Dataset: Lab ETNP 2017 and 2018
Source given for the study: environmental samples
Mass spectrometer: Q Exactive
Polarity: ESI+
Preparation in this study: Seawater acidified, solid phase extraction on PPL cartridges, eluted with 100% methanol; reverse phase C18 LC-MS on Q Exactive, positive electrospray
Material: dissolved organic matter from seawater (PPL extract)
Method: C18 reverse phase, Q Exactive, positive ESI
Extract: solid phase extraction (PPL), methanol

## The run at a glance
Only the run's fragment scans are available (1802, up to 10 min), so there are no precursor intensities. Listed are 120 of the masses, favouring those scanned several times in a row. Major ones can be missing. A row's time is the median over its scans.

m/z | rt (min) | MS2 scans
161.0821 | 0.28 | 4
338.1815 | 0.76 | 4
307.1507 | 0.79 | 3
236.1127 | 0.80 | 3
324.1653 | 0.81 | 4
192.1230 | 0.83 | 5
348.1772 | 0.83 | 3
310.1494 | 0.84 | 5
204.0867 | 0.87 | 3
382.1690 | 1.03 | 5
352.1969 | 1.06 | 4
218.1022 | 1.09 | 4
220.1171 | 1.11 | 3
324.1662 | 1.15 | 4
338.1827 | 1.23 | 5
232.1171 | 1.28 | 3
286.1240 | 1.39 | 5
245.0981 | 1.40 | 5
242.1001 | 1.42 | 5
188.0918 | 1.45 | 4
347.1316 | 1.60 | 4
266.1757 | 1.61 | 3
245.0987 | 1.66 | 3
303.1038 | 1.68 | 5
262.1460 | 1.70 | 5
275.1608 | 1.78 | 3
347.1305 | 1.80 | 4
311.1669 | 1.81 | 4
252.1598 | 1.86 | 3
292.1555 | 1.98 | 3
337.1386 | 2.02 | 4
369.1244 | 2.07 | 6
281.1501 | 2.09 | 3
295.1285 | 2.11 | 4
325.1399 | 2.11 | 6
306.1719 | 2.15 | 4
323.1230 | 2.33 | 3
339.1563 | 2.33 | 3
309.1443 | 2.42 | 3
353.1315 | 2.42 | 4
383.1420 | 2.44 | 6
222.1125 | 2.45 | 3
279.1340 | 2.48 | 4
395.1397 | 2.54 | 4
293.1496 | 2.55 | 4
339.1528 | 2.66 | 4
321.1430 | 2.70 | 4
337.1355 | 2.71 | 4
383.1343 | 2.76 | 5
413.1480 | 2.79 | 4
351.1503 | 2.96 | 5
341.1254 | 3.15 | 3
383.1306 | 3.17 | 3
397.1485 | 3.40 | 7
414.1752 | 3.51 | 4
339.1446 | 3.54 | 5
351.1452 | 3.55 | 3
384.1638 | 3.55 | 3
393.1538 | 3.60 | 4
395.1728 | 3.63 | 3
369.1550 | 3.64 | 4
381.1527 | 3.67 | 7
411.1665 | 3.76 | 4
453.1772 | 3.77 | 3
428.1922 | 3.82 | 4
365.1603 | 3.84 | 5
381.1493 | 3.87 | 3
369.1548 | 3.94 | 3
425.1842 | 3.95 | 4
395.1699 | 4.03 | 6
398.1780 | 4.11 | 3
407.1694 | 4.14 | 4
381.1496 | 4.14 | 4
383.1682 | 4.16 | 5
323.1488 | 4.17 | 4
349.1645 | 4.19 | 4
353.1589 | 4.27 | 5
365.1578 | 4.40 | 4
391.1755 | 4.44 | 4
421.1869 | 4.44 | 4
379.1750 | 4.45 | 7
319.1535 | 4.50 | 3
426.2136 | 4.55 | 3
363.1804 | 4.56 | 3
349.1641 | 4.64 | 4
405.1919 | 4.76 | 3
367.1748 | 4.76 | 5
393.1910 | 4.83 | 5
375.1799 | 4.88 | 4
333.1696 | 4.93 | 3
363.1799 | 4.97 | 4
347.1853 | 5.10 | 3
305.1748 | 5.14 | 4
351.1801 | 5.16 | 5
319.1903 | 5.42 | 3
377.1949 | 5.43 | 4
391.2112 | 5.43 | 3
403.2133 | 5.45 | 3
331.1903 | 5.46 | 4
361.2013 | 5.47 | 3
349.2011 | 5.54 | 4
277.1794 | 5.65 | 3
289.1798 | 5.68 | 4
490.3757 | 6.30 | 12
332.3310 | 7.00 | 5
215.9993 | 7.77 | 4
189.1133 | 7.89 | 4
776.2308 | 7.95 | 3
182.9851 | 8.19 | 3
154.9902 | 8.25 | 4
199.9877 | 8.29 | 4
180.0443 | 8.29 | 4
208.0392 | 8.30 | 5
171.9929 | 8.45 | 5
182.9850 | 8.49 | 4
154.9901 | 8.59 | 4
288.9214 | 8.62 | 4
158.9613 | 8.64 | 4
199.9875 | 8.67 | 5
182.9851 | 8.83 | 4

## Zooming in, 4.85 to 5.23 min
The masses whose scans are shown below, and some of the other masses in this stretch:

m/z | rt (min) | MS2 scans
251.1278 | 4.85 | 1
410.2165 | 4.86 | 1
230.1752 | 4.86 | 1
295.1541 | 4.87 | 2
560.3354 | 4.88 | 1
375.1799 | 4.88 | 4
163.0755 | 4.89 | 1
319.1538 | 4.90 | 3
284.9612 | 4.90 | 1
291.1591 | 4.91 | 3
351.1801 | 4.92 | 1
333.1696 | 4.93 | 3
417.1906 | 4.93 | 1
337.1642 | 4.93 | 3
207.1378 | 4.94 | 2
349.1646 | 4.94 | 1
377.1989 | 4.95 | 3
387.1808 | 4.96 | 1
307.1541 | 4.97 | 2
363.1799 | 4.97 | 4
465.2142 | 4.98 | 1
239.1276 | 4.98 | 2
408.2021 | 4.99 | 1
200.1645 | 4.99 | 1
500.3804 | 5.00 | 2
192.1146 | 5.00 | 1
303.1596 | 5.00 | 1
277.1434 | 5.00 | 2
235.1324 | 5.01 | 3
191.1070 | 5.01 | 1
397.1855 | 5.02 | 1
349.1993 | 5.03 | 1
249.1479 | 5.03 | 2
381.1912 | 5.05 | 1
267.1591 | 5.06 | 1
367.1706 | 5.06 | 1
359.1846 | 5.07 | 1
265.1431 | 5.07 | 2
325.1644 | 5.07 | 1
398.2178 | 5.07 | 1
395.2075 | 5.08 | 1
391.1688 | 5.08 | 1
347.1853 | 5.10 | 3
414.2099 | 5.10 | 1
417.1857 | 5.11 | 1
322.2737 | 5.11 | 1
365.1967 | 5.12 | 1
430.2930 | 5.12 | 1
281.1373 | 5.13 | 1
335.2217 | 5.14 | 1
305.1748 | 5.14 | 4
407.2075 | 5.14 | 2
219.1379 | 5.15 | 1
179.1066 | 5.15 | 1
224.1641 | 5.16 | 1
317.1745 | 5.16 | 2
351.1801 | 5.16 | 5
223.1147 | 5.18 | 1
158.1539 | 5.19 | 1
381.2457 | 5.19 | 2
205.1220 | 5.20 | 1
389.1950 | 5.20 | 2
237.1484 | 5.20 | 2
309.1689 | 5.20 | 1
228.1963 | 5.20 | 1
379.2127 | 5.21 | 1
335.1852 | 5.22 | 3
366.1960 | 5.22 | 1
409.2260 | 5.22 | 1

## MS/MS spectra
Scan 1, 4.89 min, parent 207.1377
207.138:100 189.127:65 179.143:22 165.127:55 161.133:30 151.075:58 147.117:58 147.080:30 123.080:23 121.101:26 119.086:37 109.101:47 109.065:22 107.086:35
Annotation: The ion is C13H19O2+. (p = 1.00).
Peak assignments:
  107.086 C8H11+
  109.065 C7H9O+
  109.101 C8H13+
  119.086 C9H11+
  121.101 C9H13+
  123.080 C8H11O+
  147.080 C10H11O+
  147.117 C11H15+
  151.075 C9H11O2+
  161.133 C12H17+
  165.127 C11H17O+
  179.143 C12H19O+
  189.127 C13H17O+
  207.138 C13H19O2+ (precursor)

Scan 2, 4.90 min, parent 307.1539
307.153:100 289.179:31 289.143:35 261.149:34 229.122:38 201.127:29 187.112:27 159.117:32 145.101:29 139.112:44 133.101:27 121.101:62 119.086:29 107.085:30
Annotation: The ion is C17H23O5+. (p = 1.00).
Peak assignments:
  107.085 C8H11+
  119.086 C9H11+
  121.101 C9H13+
  133.101 C10H13+
  139.112 C9H15O+
  145.101 C11H13+
  159.117 C12H15+
  187.112 C13H15O+
  201.127 C14H17O+
  229.122 C15H17O2+
  261.149 C16H21O3+
  289.143 C17H21O4+
  307.153 C17H23O5+ (precursor)

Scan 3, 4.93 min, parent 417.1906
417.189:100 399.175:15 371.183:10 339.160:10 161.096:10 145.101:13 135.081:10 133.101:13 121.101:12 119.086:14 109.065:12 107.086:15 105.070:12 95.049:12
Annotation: Ion formula probably C23H29O7+. (p = 0.79).
Peak assignments:
  95.049 C6H7O+
  105.070 C8H9+
  107.086 C8H11+
  109.065 C7H9O+
  119.086 C9H11+
  121.101 C9H13+
  133.101 C10H13+
  135.081 C9H11O+
  145.101 C11H13+
  161.096 C11H13O+
  339.160 C21H23O4+
  371.183 C22H27O5+
  417.189 C23H29O7+ (precursor)

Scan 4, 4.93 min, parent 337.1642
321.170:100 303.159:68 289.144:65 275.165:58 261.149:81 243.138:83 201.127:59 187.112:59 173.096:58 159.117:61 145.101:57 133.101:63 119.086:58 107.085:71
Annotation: Likely formula C18H24O6 ([M+H]+, ion C18H25O6+). (p = 0.81).
Peak assignments:
  107.085 C8H11+
  119.086 C9H11+
  133.101 C10H13+
  145.101 C11H13+
  159.117 C12H15+
  173.096 C12H13O+
  187.112 C13H15O+
  201.127 C14H17O+
  243.138 C16H19O2+
  261.149 C16H21O3+
  275.165 C17H23O3+
  289.144 C17H21O4+

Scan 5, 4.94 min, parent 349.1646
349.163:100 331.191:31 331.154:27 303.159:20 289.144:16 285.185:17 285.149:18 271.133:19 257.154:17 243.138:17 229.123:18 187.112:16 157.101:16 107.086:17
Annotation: The ion is C19H25O6+. (p = 1.00).
Peak assignments:
  107.086 C8H11+
  157.101 C12H13+
  187.112 C13H15O+
  229.123 C15H17O2+
  243.138 C16H19O2+
  257.154 C17H21O2+
  271.133 C17H19O3+
  285.149 C18H21O3+
  289.144 C17H21O4+
  303.159 C18H23O4+
  331.154 C19H23O5+
  349.163 C19H25O6+ (precursor)

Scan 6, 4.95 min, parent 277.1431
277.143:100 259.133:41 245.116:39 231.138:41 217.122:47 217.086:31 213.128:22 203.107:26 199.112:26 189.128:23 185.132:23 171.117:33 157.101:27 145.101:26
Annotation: The ion is C16H21O4+. (p = 1.00).
Peak assignments:
  145.101 C11H13+
  157.101 C12H13+
  171.117 C13H15+
  185.132 C14H17+
  189.128 C13H17O+
  199.112 C14H15O+
  203.107 C13H15O2+
  213.128 C15H17O+
  217.086 C13H13O3+
  217.122 C14H17O2+
  231.138 C15H19O2+
  245.116 C15H17O3+
  259.133 C16H19O3+
  277.143 C16H21O4+ (precursor)

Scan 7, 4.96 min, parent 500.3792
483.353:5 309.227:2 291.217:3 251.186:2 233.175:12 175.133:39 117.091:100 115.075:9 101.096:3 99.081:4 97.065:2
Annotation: Likely PPG (8), CC(O)COC(C)COC(C)COC(C)COC(C)COC(C)COC(C)COC(C)CO (C24H50O9, [M+NH4]+). (p = 0.76). Class: Organooxygen compounds.
Peak assignments:
  99.081 C6H11O+
  115.075 C6H11O2+
  117.091 C6H13O2+
  175.133 C9H19O3+
  233.175 C12H25O4+
  483.353 C24H51O9+
Ranked candidates for C24H50O9 [M+NH4]+:
  PPG (8), CC(O)COC(C)COC(C)COC(C)COC(C)COC(C)COC(C)COC(C)CO 76%
  OCCCOCCCOCCCOCCCOCCCOCCCOCCCOCCCO 5%
  CC(O)COC(C)COC(C)COC(C)COCC(C)OCC(C)OCC(C)OCC(C)O 4%
  none of these 15%

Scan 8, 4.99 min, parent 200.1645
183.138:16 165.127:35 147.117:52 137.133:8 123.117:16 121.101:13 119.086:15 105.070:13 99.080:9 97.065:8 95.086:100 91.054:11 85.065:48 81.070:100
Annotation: The ion is C11H22NO2+. (p = 0.96).
Peak assignments:
  81.070 C6H9+
  85.065 C5H9O+
  91.054 C7H7+
  95.086 C7H11+
  97.065 C6H9O+
  99.080 C6H11O+
  105.070 C8H9+
  119.086 C9H11+
  121.101 C9H13+
  123.117 C9H15+
  137.133 C10H17+
  147.117 C11H15+
  165.127 C11H17O+
  183.138 C11H19O2+

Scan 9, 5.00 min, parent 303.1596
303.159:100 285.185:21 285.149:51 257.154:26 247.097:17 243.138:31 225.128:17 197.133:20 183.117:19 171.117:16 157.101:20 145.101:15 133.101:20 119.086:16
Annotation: The ion is C18H23O4+. (p = 1.00).
Peak assignments:
  119.086 C9H11+
  133.101 C10H13+
  145.101 C11H13+
  157.101 C12H13+
  171.117 C13H15+
  183.117 C14H15+
  197.133 C15H17+
  225.128 C16H17O+
  243.138 C16H19O2+
  247.097 C14H15O4+
  257.154 C17H21O2+
  285.149 C18H21O3+
  303.159 C18H23O4+ (precursor)

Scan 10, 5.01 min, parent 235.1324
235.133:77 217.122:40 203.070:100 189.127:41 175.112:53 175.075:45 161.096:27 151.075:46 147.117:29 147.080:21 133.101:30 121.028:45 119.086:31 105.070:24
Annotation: The ion is C14H19O3+. (p = 1.00).
Peak assignments:
  105.070 C8H9+
  119.086 C9H11+
  121.028 C7H5O2+
  133.101 C10H13+
  147.080 C10H11O+
  147.117 C11H15+
  151.075 C9H11O2+
  161.096 C11H13O+
  175.075 C11H11O2+
  175.112 C12H15O+
  189.127 C13H17O+
  217.122 C14H17O2+
  235.133 C14H19O3+ (precursor)

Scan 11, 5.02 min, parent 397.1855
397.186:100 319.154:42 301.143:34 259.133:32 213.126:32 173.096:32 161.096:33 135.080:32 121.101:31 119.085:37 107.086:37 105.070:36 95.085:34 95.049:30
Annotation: Ion formula probably C20H29O8+. (p = 0.57).
Peak assignments:
  95.049 C6H7O+
  95.085 C7H11+
  105.070 C8H9+
  107.086 C8H11+
  119.085 C9H11+
  121.101 C9H13+
  135.080 C9H11O+
  161.096 C11H13O+
  173.096 C12H13O+
  213.126 C15H17O+
  259.133 C16H19O3+
  301.143 C18H21O4+
  319.154 C18H23O5+
  397.186 C20H29O8+ (precursor)

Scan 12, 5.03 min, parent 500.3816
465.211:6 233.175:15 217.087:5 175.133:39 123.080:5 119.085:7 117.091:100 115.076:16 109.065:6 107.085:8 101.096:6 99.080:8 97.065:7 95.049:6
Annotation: Likely PPG (8), CC(O)COC(C)COC(C)COC(C)COC(C)COC(C)COC(C)COC(C)CO (C24H50O9, [M+NH4]+). (p = 0.70). Class: Organooxygen compounds.
Peak assignments:
  95.049 C6H7O+
  97.065 C6H9O+
  99.080 C6H11O+
  101.096 C6H13O+
  107.085 C8H11+
  109.065 C7H9O+
  115.076 C6H11O2+
  117.091 C6H13O2+
  119.085 C9H11+
  123.080 C8H11O+
  175.133 C9H19O3+
  233.175 C12H25O4+
Ranked candidates for C24H50O9 [M+NH4]+:
  PPG (8), CC(O)COC(C)COC(C)COC(C)COC(C)COC(C)COC(C)COC(C)CO 70%
  OCCCOCCCOCCCOCCCOCCCOCCCOCCCOCCCO 5%
  CC(O)COC(C)COC(C)COC(C)COCC(C)OCC(C)OCC(C)OCC(C)O 4%
  none of these 21%

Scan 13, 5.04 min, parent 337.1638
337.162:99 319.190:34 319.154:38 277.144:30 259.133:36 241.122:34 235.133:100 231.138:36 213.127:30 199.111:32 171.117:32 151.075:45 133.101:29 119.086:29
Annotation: The ion is C18H25O6+. (p = 1.00).
Peak assignments:
  119.086 C9H11+
  133.101 C10H13+
  151.075 C9H11O2+
  171.117 C13H15+
  199.111 C14H15O+
  213.127 C15H17O+
  231.138 C15H19O2+
  235.133 C14H19O3+
  241.122 C16H17O2+
  259.133 C16H19O3+
  277.144 C16H21O4+
  319.154 C18H23O5+
  337.162 C18H25O6+ (precursor)

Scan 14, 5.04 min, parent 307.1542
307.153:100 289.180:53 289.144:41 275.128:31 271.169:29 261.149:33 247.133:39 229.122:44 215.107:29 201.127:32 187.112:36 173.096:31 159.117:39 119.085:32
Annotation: The ion is C17H23O5+. (p = 1.00).
Peak assignments:
  119.085 C9H11+
  159.117 C12H15+
  173.096 C12H13O+
  187.112 C13H15O+
  201.127 C14H17O+
  215.107 C14H15O2+
  229.122 C15H17O2+
  247.133 C15H19O3+
  261.149 C16H21O3+
  275.128 C16H19O4+
  289.144 C17H21O4+
  307.153 C17H23O5+ (precursor)

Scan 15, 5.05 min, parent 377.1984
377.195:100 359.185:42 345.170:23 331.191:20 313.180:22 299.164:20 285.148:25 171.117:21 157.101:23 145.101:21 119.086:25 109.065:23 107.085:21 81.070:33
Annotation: Probably not a sample metabolite as such: calcium adduct ion, CaC17H36NO3Cl+. (p = 0.51)

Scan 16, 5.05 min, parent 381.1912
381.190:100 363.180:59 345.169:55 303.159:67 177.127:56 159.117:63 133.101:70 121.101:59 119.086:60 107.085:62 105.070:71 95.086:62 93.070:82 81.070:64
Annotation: The ion is C20H29O7+. (p = 0.99).
Peak assignments:
  81.070 C6H9+
  93.070 C7H9+
  95.086 C7H11+
  105.070 C8H9+
  107.085 C8H11+
  119.086 C9H11+
  121.101 C9H13+
  133.101 C10H13+
  159.117 C12H15+
  177.127 C12H17O+
  303.159 C18H23O4+
  345.169 C20H25O5+
  363.180 C20H27O6+
  381.190 C20H29O7+ (precursor)

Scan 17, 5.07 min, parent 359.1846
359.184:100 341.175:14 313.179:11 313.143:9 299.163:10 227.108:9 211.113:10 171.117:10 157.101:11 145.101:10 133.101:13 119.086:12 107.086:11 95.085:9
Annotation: The ion is C21H27O5+. (p = 1.00).
Peak assignments:
  95.085 C7H11+
  107.086 C8H11+
  119.086 C9H11+
  133.101 C10H13+
  145.101 C11H13+
  157.101 C12H13+
  171.117 C13H15+
  211.113 C15H15O+
  227.108 C15H15O2+
  299.163 C19H23O3+
  313.143 C19H21O4+
  313.179 C20H25O3+
  341.175 C21H25O4+
  359.184 C21H27O5+ (precursor)

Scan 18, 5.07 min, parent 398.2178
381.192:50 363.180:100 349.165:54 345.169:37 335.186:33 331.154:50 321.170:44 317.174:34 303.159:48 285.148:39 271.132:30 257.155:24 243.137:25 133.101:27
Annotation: Likely formula C20H28O7 ([M+NH4]+, ion C20H32NO7+). (p = 0.95).
Peak assignments:
  133.101 C10H13+
  257.155 C17H21O2+
  271.132 C17H19O3+
  285.148 C18H21O3+
  303.159 C18H23O4+
  317.174 C19H25O4+
  321.170 C18H25O5+
  331.154 C19H23O5+
  335.186 C19H27O5+
  345.169 C20H25O5+
  349.165 C19H25O6+
  363.180 C20H27O6+
  381.192 C20H29O7+

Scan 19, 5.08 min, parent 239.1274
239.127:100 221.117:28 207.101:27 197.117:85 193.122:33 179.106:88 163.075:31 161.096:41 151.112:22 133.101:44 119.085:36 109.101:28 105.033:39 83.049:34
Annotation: Likely formula C13H18O4 ([M+H]+, ion C13H19O4+). (p = 0.96).
Peak assignments:
  83.049 C5H7O+
  105.033 C7H5O+
  109.101 C8H13+
  119.085 C9H11+
  133.101 C10H13+
  151.112 C10H15O+
  161.096 C11H13O+
  163.075 C10H11O2+
  179.106 C11H15O2+
  193.122 C12H17O2+
  197.117 C11H17O3+
  207.101 C12H15O3+
  221.117 C13H17O3+
  239.127 C13H19O4+ (precursor)

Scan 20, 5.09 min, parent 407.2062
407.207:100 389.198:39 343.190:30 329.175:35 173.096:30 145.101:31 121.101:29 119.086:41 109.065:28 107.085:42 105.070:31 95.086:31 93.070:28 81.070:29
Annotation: Likely formula C22H30O7 ([M+H]+, ion C22H31O7+). (p = 0.83). Class: Prenol lipids.
Peak assignments:
  81.070 C6H9+
  93.070 C7H9+
  95.086 C7H11+
  105.070 C8H9+
  107.085 C8H11+
  109.065 C7H9O+
  119.086 C9H11+
  121.101 C9H13+
  145.101 C11H13+
  173.096 C12H13O+
  329.175 C20H25O4+
  343.190 C21H27O4+
  389.198 C22H29O6+
  407.207 C22H31O7+ (precursor)
Ranked candidates for C22H30O7 [M+H]+:
  COC1=CC(C)C2CC3OC(O)C(O)C4C(C)=C(OC)C(=O)C(C2(C)C1=O)C34C 6%
  Picrasin E, COC1=CC(C)C2CC3OC(=O)CC4(O)C(C)C5OCOC5C(C2(C)C1=O)C34C 4%
  none of these 90%

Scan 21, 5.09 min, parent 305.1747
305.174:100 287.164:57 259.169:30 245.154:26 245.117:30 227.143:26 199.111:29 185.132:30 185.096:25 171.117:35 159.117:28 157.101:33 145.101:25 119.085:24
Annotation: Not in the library, but it fragments like parthenolide (C=C1C(=O)OC2C1CCC(C)=CCCC1(C)OC21) offset by +56.0262 = +C3H4O. So [M+H]+ of C18H24O4. The scaffold is a hypothesis.
Peak assignments:
  119.085 C9H11+
  145.101 C11H13+
  157.101 C12H13+
  159.117 C12H15+
  171.117 C13H15+
  185.096 C13H13O+
  185.132 C14H17+
  199.111 C14H15O+
  227.143 C16H19O+
  245.117 C15H17O3+
  245.154 C16H21O2+
  259.169 C17H23O2+
  287.164 C18H23O3+
  305.174 C18H25O4+ (precursor)

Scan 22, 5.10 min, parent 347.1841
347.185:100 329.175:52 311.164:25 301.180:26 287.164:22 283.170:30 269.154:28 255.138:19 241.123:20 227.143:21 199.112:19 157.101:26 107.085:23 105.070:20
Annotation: The ion is C20H27O5+. (p = 0.99).
Peak assignments:
  105.070 C8H9+
  107.085 C8H11+
  157.101 C12H13+
  199.112 C14H15O+
  227.143 C16H19O+
  241.123 C16H17O2+
  255.138 C17H19O2+
  269.154 C18H21O2+
  283.170 C19H23O2+
  287.164 C18H23O3+
  301.180 C19H25O3+
  311.164 C20H23O3+
  329.175 C20H25O4+
  347.185 C20H27O5+ (precursor)

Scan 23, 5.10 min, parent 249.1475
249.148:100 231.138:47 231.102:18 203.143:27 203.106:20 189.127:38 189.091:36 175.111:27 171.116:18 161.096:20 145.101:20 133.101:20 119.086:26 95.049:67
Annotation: Likely formula C15H20O3 ([M+H]+, ion C15H21O3+). (p = 0.79).
Peak assignments:
  95.049 C6H7O+
  119.086 C9H11+
  133.101 C10H13+
  145.101 C11H13+
  161.096 C11H13O+
  171.116 C13H15+
  175.111 C12H15O+
  189.091 C12H13O2+
  189.127 C13H17O+
  203.106 C13H15O2+
  203.143 C14H19O+
  231.138 C15H19O2+
  249.148 C15H21O3+ (precursor)

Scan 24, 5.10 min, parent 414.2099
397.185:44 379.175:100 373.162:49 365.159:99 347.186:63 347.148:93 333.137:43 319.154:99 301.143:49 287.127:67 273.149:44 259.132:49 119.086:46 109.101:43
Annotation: Likely formula C20H28O8 ([M+NH4]+, ion C20H32NO8+). (p = 0.94).
Peak assignments:
  109.101 C8H13+
  119.086 C9H11+
  273.149 C17H21O3+
  287.127 C17H19O4+
  301.143 C18H21O4+
  319.154 C18H23O5+
  347.148 C19H23O6+
  365.159 C19H25O7+
  379.175 C20H27O7+
  397.185 C20H29O8+

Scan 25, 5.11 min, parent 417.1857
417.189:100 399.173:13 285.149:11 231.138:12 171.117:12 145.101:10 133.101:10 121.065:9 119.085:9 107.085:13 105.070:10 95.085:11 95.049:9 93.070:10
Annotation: Ion formula probably C21H30NaO7+. This scan alone may not settle the call. (p = 0.75).
Peak assignments:
  93.070 C7H9+
  95.049 C6H7O+
  95.085 C7H11+
  105.070 C8H9+
  107.085 C8H11+
  119.085 C9H11+
  121.065 C8H9O+
  133.101 C10H13+
  145.101 C11H13+
  171.117 C13H15+
  231.138 C15H19O2+
  285.149 C18H21O3+
  417.189 C21H30NaO7+ (precursor)

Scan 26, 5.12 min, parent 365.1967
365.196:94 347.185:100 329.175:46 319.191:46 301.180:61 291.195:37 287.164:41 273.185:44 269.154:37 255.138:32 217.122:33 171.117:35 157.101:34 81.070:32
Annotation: Likely formula C20H28O6 ([M+H]+, ion C20H29O6+). This scan alone may not settle the call. (p = 0.84).
Peak assignments:
  81.070 C6H9+
  157.101 C12H13+
  171.117 C13H15+
  217.122 C14H17O2+
  255.138 C17H19O2+
  269.154 C18H21O2+
  273.185 C18H25O2+
  287.164 C18H23O3+
  291.195 C18H27O3+
  301.180 C19H25O3+
  319.191 C19H27O4+
  329.175 C20H25O4+
  347.185 C20H27O5+
  365.196 C20H29O6+ (precursor)

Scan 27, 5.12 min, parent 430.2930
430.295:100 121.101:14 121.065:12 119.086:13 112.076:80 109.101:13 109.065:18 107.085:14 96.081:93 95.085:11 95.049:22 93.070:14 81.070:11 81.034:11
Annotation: The ion is C26H40NO4+. (p = 1.00).
Peak assignments:
  81.034 C5H5O+
  81.070 C6H9+
  93.070 C7H9+
  95.049 C6H7O+
  95.085 C7H11+
  96.081 C6H10N+
  107.085 C8H11+
  109.065 C7H9O+
  109.101 C8H13+
  112.076 C6H10NO+
  119.086 C9H11+
  121.065 C8H9O+
  121.101 C9H13+
  430.295 C26H40NO4+ (precursor)

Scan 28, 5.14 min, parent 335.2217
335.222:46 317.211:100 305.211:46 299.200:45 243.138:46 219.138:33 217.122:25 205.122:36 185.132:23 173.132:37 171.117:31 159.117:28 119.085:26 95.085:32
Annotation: The ion is C20H31O4+. (p = 1.00).
Peak assignments:
  95.085 C7H11+
  119.085 C9H11+
  159.117 C12H15+
  171.117 C13H15+
  173.132 C13H17+
  185.132 C14H17+
  205.122 C13H17O2+
  217.122 C14H17O2+
  219.138 C14H19O2+
  299.200 C20H27O2+
  305.211 C19H29O3+
  317.211 C20H29O3+
  335.222 C20H31O4+ (precursor)

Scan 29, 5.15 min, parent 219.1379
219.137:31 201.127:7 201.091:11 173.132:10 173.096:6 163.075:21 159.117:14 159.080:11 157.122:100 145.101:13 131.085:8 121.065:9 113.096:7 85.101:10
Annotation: The ion is C14H19O2+.

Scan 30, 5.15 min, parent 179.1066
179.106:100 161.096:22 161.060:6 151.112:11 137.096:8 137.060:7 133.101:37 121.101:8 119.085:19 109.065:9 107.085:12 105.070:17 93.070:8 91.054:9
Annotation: The ion is C11H15O2+. (p = 1.00).
Peak assignments:
  91.054 C7H7+
  93.070 C7H9+
  105.070 C8H9+
  107.085 C8H11+
  109.065 C7H9O+
  119.085 C9H11+
  121.101 C9H13+
  133.101 C10H13+
  137.060 C8H9O2+
  137.096 C9H13O+
  151.112 C10H15O+
  161.096 C11H13O+
  179.106 C11H15O2+ (precursor)

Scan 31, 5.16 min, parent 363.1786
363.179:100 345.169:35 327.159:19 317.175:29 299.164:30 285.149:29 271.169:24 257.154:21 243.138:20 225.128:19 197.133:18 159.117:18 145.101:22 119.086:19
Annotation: Likely formula C20H26O6 ([M+H]+, ion C20H27O6+). (p = 0.92).
Peak assignments:
  119.086 C9H11+
  145.101 C11H13+
  159.117 C12H15+
  197.133 C15H17+
  225.128 C16H17O+
  243.138 C16H19O2+
  257.154 C17H21O2+
  271.169 C18H23O2+
  285.149 C18H21O3+
  299.164 C19H23O3+
  317.175 C19H25O4+
  327.159 C20H23O4+
  345.169 C20H25O5+
  363.179 C20H27O6+ (precursor)

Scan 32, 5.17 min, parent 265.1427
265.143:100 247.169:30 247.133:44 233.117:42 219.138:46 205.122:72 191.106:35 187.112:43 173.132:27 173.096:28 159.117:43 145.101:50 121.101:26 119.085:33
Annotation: The ion is C15H21O4+. (p = 1.00).
Peak assignments:
  119.085 C9H11+
  121.101 C9H13+
  145.101 C11H13+
  159.117 C12H15+
  173.096 C12H13O+
  173.132 C13H17+
  187.112 C13H15O+
  191.106 C12H15O2+
  205.122 C13H17O2+
  219.138 C14H19O2+
  233.117 C14H17O3+
  247.133 C15H19O3+
  265.143 C15H21O4+ (precursor)

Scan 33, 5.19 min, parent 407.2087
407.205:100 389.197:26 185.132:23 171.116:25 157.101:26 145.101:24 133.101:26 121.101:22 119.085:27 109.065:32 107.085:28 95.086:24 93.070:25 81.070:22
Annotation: Likely formula C22H30O7 ([M+H]+, ion C22H31O7+). (p = 0.88).
Peak assignments:
  81.070 C6H9+
  93.070 C7H9+
  95.086 C7H11+
  107.085 C8H11+
  109.065 C7H9O+
  119.085 C9H11+
  121.101 C9H13+
  133.101 C10H13+
  145.101 C11H13+
  157.101 C12H13+
  171.116 C13H15+
  185.132 C14H17+
  389.197 C22H29O6+
  407.205 C22H31O7+ (precursor)

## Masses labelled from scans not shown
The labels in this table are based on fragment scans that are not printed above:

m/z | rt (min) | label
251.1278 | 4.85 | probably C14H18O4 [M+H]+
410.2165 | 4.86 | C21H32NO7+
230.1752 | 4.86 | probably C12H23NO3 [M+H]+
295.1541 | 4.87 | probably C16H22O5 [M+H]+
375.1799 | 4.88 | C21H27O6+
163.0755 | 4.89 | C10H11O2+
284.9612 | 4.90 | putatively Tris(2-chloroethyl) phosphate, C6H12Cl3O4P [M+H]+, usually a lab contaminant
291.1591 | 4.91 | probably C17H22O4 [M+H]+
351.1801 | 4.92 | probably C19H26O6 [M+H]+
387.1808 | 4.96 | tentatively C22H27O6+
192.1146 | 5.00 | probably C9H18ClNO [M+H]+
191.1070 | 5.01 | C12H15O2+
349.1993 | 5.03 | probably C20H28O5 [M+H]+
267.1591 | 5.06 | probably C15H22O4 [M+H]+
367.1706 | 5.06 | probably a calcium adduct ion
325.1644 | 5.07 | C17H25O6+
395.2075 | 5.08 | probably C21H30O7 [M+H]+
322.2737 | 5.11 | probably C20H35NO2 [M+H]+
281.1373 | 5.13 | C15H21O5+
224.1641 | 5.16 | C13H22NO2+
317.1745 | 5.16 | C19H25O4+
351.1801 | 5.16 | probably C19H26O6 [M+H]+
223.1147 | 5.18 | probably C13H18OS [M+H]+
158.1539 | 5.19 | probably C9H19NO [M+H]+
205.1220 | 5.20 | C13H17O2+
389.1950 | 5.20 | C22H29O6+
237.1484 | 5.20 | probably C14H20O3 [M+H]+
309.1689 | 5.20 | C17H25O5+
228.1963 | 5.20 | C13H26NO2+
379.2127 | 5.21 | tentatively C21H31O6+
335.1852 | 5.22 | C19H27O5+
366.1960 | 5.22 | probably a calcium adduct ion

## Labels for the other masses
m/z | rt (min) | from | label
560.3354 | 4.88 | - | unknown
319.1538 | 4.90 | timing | probably [M+H-H2O]+ of the molecule that gives 337.1642 (C18H24O6)
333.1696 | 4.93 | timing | probably [M+H-H2O]+ of the molecule that gives 351.1801 (C19H26O6)
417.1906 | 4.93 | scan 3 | tentatively C23H29O7+
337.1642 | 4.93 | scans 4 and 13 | probably C18H24O6 [M+H]+
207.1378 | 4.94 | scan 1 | C13H19O2+
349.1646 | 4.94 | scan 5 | C19H25O6+
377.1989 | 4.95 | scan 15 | probably a calcium adduct ion
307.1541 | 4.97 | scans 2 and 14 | C17H23O5+
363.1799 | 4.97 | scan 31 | probably C20H26O6 [M+H]+
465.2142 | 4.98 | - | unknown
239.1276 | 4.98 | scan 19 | probably C13H18O4 [M+H]+
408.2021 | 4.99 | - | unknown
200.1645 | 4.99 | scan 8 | C11H22NO2+
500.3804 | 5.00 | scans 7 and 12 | likely PPG (8), C24H50O9 [M+NH4]+, usually a lab contaminant
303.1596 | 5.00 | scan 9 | C18H23O4+
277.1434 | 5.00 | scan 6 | C16H21O4+
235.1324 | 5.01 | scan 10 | C14H19O3+
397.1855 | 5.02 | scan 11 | tentatively C20H29O8+
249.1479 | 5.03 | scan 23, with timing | probably [M+H-H2O]+ of the molecule that gives 267.1591 (C15H22O4)
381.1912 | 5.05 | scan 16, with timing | probably [M+H]+ of the molecule that gives 398.2178 (C20H28O7)
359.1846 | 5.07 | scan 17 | C21H27O5+
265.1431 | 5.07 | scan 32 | C15H21O4+
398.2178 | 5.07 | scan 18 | probably C20H28O7 [M+NH4]+
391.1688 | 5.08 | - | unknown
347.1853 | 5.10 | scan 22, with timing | probably [M+H-H2O]+ of the molecule that gives 365.1967 (C20H28O6)
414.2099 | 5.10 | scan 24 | probably C20H28O8 [M+NH4]+
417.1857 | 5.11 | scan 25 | tentatively C21H30NaO7+
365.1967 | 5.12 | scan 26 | probably C20H28O6 [M+H]+
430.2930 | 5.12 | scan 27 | C26H40NO4+
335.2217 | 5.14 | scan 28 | C20H31O4+
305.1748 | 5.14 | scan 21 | probably C18H24O4 [M+H]+
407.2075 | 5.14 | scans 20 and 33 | probably C22H30O7 [M+H]+
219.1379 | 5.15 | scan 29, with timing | probably [M+H-H2O]+ of the molecule that gives 237.1484 (C14H20O3)
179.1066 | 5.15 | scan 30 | C11H15O2+
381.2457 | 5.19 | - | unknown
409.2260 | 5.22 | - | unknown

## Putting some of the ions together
- At 4.92 min, 2 masses probably come from one molecule, C19H26O6: 351.1801 [M+H]+ and 333.1696 [M+H-H2O]+.
- At 4.93 min, 2 masses probably come from one molecule, C18H24O6: 337.1642 [M+H]+ and 319.1538 [M+H-H2O]+.
- At 5.06 min, 2 masses probably come from one molecule, C15H22O4: 267.1591 [M+H]+ and 249.1479 [M+H-H2O]+.
- At 5.07 min, 2 masses probably come from one molecule, C20H28O7: 398.2178 [M+NH4]+ and 381.1912 [M+H]+.
- At 5.12 min, 2 masses probably come from one molecule, C20H28O6: 365.1967 [M+H]+ and 347.1853 [M+H-H2O]+.
- At 5.20 min, 2 masses probably come from one molecule, C14H20O3: 237.1484 [M+H]+ and 219.1379 [M+H-H2O]+.